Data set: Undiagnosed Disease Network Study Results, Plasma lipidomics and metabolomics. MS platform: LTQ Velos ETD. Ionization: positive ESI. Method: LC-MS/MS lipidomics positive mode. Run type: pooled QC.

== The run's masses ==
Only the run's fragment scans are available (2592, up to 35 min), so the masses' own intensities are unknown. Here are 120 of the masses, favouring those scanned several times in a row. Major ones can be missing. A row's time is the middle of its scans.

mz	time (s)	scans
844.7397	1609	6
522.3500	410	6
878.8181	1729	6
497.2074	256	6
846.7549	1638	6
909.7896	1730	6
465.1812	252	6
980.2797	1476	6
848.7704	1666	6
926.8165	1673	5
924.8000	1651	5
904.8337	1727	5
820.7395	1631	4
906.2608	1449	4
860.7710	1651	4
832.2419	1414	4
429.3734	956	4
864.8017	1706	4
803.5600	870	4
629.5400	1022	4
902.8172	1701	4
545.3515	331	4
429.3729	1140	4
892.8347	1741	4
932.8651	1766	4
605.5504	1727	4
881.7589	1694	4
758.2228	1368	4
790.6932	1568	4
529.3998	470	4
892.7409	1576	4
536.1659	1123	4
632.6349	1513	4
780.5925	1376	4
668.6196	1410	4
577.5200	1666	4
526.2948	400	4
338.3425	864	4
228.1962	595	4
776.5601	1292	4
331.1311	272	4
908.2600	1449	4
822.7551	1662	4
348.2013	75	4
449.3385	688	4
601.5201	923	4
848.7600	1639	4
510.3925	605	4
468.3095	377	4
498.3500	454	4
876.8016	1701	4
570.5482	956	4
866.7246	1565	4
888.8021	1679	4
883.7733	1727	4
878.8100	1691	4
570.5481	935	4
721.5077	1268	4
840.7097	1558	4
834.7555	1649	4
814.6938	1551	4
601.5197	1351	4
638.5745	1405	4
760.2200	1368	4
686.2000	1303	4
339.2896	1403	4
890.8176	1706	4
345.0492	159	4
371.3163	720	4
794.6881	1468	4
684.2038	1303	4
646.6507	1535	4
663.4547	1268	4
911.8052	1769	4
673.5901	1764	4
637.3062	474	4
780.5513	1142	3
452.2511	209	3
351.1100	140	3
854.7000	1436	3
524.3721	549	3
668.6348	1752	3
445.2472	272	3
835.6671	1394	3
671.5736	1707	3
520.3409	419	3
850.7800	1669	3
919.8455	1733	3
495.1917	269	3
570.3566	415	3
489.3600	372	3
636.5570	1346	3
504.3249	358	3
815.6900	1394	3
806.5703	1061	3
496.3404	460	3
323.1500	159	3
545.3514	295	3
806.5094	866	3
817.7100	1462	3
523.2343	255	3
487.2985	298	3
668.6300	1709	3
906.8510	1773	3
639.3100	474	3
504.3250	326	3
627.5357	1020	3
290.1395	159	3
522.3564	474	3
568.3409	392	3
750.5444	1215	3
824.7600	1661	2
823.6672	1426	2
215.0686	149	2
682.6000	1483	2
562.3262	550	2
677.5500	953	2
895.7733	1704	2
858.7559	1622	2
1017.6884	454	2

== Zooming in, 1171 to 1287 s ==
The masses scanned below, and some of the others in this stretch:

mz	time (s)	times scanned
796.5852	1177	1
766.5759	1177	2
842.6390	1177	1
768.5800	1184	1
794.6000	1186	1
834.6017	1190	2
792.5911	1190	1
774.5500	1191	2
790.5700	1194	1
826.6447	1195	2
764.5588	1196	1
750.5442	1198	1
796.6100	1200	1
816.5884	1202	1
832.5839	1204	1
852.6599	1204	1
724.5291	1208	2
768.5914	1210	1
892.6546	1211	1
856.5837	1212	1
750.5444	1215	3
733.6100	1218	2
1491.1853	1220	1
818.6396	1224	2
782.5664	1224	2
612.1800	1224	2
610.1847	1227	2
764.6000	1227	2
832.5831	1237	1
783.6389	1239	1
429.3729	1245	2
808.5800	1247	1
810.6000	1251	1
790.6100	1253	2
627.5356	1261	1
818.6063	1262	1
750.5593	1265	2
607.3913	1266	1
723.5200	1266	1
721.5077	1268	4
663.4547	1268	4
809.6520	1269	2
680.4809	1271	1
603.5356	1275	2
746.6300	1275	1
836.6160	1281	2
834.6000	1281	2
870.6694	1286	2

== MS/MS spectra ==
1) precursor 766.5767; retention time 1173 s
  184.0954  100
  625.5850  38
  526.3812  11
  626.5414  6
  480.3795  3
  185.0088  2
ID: Tentative composition C44H81NO7P+. A better scan would help confirm this.

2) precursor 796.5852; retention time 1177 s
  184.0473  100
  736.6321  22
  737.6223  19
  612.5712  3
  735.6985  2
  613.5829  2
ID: Tentative composition C45H83NO8P+. A better scan would help confirm this. Some main peaks are unassigned, so the spectrum may be mixed.

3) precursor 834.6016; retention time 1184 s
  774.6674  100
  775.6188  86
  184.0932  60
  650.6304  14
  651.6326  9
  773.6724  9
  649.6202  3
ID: Tentative composition C48H85NO8P+. A better scan would help confirm this. Some main peaks are unassigned, so the spectrum may be mixed.

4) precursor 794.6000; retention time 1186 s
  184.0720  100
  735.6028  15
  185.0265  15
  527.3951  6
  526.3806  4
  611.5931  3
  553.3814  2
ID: Tentative composition C46H83NO7P+. The selected precursor is its M+2 isotope peak.

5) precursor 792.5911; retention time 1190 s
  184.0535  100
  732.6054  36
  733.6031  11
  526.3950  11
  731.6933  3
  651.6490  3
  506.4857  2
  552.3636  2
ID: Tentatively the lipid PC 38:4 (C46H84NO8P, [M+H-H2O]+). Estimated probability 0.66.

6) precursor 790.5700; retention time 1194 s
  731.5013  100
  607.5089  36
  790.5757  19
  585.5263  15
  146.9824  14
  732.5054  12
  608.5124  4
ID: Fragments: 731.5013 C41H73NaO7P+, 585.5263 C39H69O3+, 146.9824 C2H5NaO4P+. Likely formula C44H82NO7P ([M+Na]+, ion C44H82NNaO7P+). Estimated probability 0.77. Likely class: Glycerophospholipids.

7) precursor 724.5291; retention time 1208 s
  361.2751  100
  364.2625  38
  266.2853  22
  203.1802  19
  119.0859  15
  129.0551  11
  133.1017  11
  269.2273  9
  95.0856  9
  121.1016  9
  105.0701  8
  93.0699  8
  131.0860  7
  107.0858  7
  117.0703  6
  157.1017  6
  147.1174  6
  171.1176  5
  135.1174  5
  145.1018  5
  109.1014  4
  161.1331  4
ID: Assigned ions: 364.2625 C18H39NO4P+, 361.2751 C23H37O3+, 266.2853 C18H36N+. Ion formula C41H75NO7P+; adduct and structure open. Estimated probability 1.00.

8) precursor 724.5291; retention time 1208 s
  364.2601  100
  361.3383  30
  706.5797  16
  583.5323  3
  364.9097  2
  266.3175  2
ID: Tentative composition C41H75NO7P+. Estimated probability 0.82. Likely class: Glycerophospholipids.

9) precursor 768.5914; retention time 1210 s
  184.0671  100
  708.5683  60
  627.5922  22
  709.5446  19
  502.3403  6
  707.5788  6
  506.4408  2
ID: Tentative composition C44H83NO7P+. A better scan would help confirm this.

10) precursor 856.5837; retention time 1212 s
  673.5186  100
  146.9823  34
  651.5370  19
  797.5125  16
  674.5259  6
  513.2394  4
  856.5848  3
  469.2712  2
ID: Losses from the precursor: C3H9N to 797.5125. Assigned ions: 797.5125 C45H75NaO8P+, 651.5370 C43H71O4+, 513.2394 C27H39NaO6P+, 146.9823 C2H5NaO4P+. Tentatively the lipid PC 40:6 (C48H84NO8P, [M+Na]+). Estimated probability 0.61.

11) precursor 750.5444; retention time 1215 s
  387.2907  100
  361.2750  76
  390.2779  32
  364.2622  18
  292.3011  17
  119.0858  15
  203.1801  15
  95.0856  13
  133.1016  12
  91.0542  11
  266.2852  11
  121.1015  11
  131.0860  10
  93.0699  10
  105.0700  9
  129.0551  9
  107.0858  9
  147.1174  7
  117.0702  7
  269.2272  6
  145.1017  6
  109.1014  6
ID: Assigned product ions: 390.2779 C20H41NO4P+, 387.2907 C25H39O3+, 364.2622 C18H39NO4P+, 361.2750 C23H37O3+. Ion formula C43H77NO7P+; adduct and structure open. Estimated probability 1.00.

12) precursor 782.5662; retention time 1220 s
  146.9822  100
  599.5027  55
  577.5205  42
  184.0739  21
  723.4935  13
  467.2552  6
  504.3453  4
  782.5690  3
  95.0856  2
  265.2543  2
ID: Assigned ions: 723.4935 C39H73NaO8P+, 146.9822 C2H5NaO4P+. Lipid PC 34:1 (C42H82NO8P, [M+Na]+); chains and positions are not fixed. Estimated probability 0.97.

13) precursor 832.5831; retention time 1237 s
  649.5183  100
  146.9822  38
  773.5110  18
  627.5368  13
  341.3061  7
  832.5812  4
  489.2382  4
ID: Losses from the precursor: C3H9N to 773.5110. Assigned product ions: 773.5110 C43H75NaO8P+, 627.5368 C41H71O4+, 341.3061 C21H41O3+, 146.9822 C2H5NaO4P+. Tentatively the lipid PC 38:4 (C46H84NO8P, [M+Na]+). Estimated probability 0.50.

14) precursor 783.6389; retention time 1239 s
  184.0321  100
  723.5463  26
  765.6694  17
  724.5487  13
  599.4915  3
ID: Likely the lipid SM 40:3;O2 (C45H87N2O6P, [M+H]+). A better scan would help confirm this. Estimated probability 0.85.

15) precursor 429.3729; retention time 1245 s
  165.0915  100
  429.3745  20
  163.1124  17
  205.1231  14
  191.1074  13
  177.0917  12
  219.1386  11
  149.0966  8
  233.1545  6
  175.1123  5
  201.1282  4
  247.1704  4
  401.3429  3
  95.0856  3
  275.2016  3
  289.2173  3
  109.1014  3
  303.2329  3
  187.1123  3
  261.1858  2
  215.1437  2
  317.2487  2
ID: Fragments: 205.1231 C13H17O2+, 165.0915 C10H13O2+, 163.1124 C11H15O+. Ion formula C29H49O2+; adduct and structure open. Estimated probability 0.99.

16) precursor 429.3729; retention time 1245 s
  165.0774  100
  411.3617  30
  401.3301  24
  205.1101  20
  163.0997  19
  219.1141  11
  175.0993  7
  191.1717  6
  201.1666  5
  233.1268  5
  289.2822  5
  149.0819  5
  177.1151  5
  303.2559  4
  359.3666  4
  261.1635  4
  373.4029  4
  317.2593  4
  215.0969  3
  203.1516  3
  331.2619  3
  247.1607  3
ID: Losses from the precursor: H2O to 411.3617. Ion formula C29H49O2+; adduct and structure open. A better scan would help confirm this. Some main peaks are unassigned, so the spectrum may be mixed.

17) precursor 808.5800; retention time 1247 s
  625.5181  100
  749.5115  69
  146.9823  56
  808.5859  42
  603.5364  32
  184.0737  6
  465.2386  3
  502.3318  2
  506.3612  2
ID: Assigned ions: 749.5115 C41H75NaO8P+, 146.9823 C2H5NaO4P+. Tentative composition C44H84NNaO8P+. Estimated probability 0.64. Likely class: Glycerophospholipids.

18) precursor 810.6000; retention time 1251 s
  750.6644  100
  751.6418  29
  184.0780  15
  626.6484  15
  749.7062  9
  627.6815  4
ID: Tentative composition C46H85NO8P+. A better scan would help confirm this. Some main peaks are unassigned, so the spectrum may be mixed.

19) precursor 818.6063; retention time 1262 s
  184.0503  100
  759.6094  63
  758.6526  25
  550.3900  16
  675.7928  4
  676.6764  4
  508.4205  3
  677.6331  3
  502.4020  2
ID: Tentatively the lipid PC O-40:7 (C48H84NO7P, [M+H]+). A better scan would help confirm this. Estimated probability 0.67.

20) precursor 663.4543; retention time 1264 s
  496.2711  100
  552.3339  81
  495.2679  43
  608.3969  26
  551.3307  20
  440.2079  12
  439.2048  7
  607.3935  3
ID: Likely Tris(2,4-di-tert-butylphenyl)phosphate, CC(C)(C)c1ccc(OP(=O)(Oc2ccc(C(C)(C)C)cc2C(C)(C)C)Oc2ccc(C(C)(C)C)cc2C(C)(C)C)c(C(C)(C)C)c1 (C42H63O4P, [M+H]+).

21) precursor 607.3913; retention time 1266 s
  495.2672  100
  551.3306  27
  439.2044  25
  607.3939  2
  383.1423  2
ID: Losses from the precursor: C4H8 to 551.3306. Fragments: 551.3306 C34H48O4P+, 495.2672 C30H40O4P+. Likely formula C38H55O4P ([M+H]+, ion C38H56O4P+). Estimated probability 0.88. Likely class: Organic phosphoric acids and derivatives.
Structure candidates for C38H55O4P [M+H]+, most likely first:
- CC(C)(C)c1ccc(OP(=O)(Oc2ccc(C(C)(C)C)cc2C(C)(C)C)Oc2ccc(C(C)(C)C)cc2C(C)(C)C)cc1 (in silico) (16%)
- (2-tert-butylphenyl) bis(2,4-ditert-butylphenyl) phosphate, CC(C)(C)c1ccc(OP(=O)(Oc2ccccc2C(C)(C)C)Oc2ccc(C(C)(C)C)cc2C(C)(C)C)c(C(C)(C)C)c1 (4%)
- none of these (80%)

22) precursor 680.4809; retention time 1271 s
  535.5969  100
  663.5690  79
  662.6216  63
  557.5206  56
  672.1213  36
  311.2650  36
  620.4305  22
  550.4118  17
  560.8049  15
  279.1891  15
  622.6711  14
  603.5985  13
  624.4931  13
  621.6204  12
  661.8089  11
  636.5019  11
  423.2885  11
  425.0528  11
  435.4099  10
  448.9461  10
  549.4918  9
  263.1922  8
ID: Tentative composition C42H67NO4P+. Another ion of the same compound would help confirm this.

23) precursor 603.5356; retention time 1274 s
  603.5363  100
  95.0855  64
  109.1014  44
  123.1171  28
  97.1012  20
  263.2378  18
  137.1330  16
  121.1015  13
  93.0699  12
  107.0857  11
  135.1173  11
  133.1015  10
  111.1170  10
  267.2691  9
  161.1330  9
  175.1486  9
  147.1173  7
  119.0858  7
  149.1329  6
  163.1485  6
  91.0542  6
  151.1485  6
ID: Assigned ions: 123.1171 C9H15+, 109.1014 C8H13+, 97.1012 C7H13+, 95.0855 C7H11+. Likely formula C39H72O5 ([M+H-H2O]+, ion C39H71O4+). Estimated probability 0.92. Likely class: Glycerolipids.

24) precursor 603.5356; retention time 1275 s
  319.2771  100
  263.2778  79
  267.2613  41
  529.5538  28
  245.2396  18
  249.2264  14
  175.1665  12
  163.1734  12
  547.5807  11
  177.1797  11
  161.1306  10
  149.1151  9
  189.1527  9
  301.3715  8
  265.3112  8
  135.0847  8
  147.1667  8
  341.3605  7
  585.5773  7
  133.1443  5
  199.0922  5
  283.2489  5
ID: Tentative composition C39H71O4+.

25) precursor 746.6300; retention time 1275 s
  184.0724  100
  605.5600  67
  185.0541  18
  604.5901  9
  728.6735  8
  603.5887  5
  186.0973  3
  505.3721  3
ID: Tentative composition C42H86N2O6P+. The selected precursor is its M+1 isotope peak.

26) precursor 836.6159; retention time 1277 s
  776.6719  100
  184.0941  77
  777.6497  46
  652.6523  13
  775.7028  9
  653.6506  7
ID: Tentative composition C48H87NO8P+. A better scan would help confirm this.

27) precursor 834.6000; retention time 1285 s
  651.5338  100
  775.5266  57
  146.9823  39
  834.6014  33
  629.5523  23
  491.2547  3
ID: Losses from the precursor: C3H9N to 775.5266. Peaks explained: 775.5266 C43H77NaO8P+, 146.9823 C2H5NaO4P+. Tentative composition C46H86NNaO8P+. Estimated probability 0.59. Likely class: Glycerophospholipids.

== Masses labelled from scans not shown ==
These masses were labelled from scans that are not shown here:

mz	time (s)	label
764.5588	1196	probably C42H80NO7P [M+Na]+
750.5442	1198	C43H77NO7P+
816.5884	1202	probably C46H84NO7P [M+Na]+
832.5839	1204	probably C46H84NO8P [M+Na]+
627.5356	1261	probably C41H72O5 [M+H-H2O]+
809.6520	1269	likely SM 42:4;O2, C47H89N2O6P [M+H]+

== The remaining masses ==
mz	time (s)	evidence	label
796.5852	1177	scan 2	tentatively C45H83NO8P+ (the spectrum may be mixed)
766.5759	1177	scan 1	tentatively C44H81NO7P+
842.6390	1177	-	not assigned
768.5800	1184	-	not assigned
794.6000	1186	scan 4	perhaps an isotope peak of C46H83NO7P+
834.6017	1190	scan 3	tentatively C48H85NO8P+ (the spectrum may be mixed)
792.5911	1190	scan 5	tentatively PC 38:4, C46H84NO8P [M+H-H2O]+
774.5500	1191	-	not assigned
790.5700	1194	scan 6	probably C44H82NO7P [M+Na]+
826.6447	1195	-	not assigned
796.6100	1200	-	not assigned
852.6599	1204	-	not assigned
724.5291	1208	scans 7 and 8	C41H75NO7P+
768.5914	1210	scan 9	tentatively C44H83NO7P+
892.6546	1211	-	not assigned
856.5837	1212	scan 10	tentatively PC 40:6, C48H84NO8P [M+Na]+
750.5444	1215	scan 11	C43H77NO7P+
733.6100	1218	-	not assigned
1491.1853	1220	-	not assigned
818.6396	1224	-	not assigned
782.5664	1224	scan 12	PC 34:1, C42H82NO8P [M+Na]+
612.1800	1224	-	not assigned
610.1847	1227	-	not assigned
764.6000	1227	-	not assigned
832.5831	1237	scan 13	tentatively PC 38:4, C46H84NO8P [M+Na]+
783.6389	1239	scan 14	likely SM 40:3;O2, C45H87N2O6P [M+H]+
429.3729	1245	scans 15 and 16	C29H49O2+
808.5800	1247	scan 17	tentatively C44H84NNaO8P+
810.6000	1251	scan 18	tentatively C46H85NO8P+ (the spectrum may be mixed)
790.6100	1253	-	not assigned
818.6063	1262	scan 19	tentatively PC O-40:7, C48H84NO7P [M+H]+
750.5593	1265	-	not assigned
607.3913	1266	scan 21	probably C38H55O4P [M+H]+
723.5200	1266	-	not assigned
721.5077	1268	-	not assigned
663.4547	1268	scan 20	likely Tris(2,4-di-tert-butylphenyl)phosphate, C42H63O4P [M+H]+, usually a lab contaminant
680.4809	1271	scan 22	tentatively C42H67NO4P+
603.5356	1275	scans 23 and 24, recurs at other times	probably C39H72O5 [M+H-H2O]+ (perhaps background, or a peak's tail)
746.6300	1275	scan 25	perhaps an isotope peak of C42H86N2O6P+
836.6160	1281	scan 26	tentatively C48H87NO8P+
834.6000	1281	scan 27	tentatively C46H86NNaO8P+
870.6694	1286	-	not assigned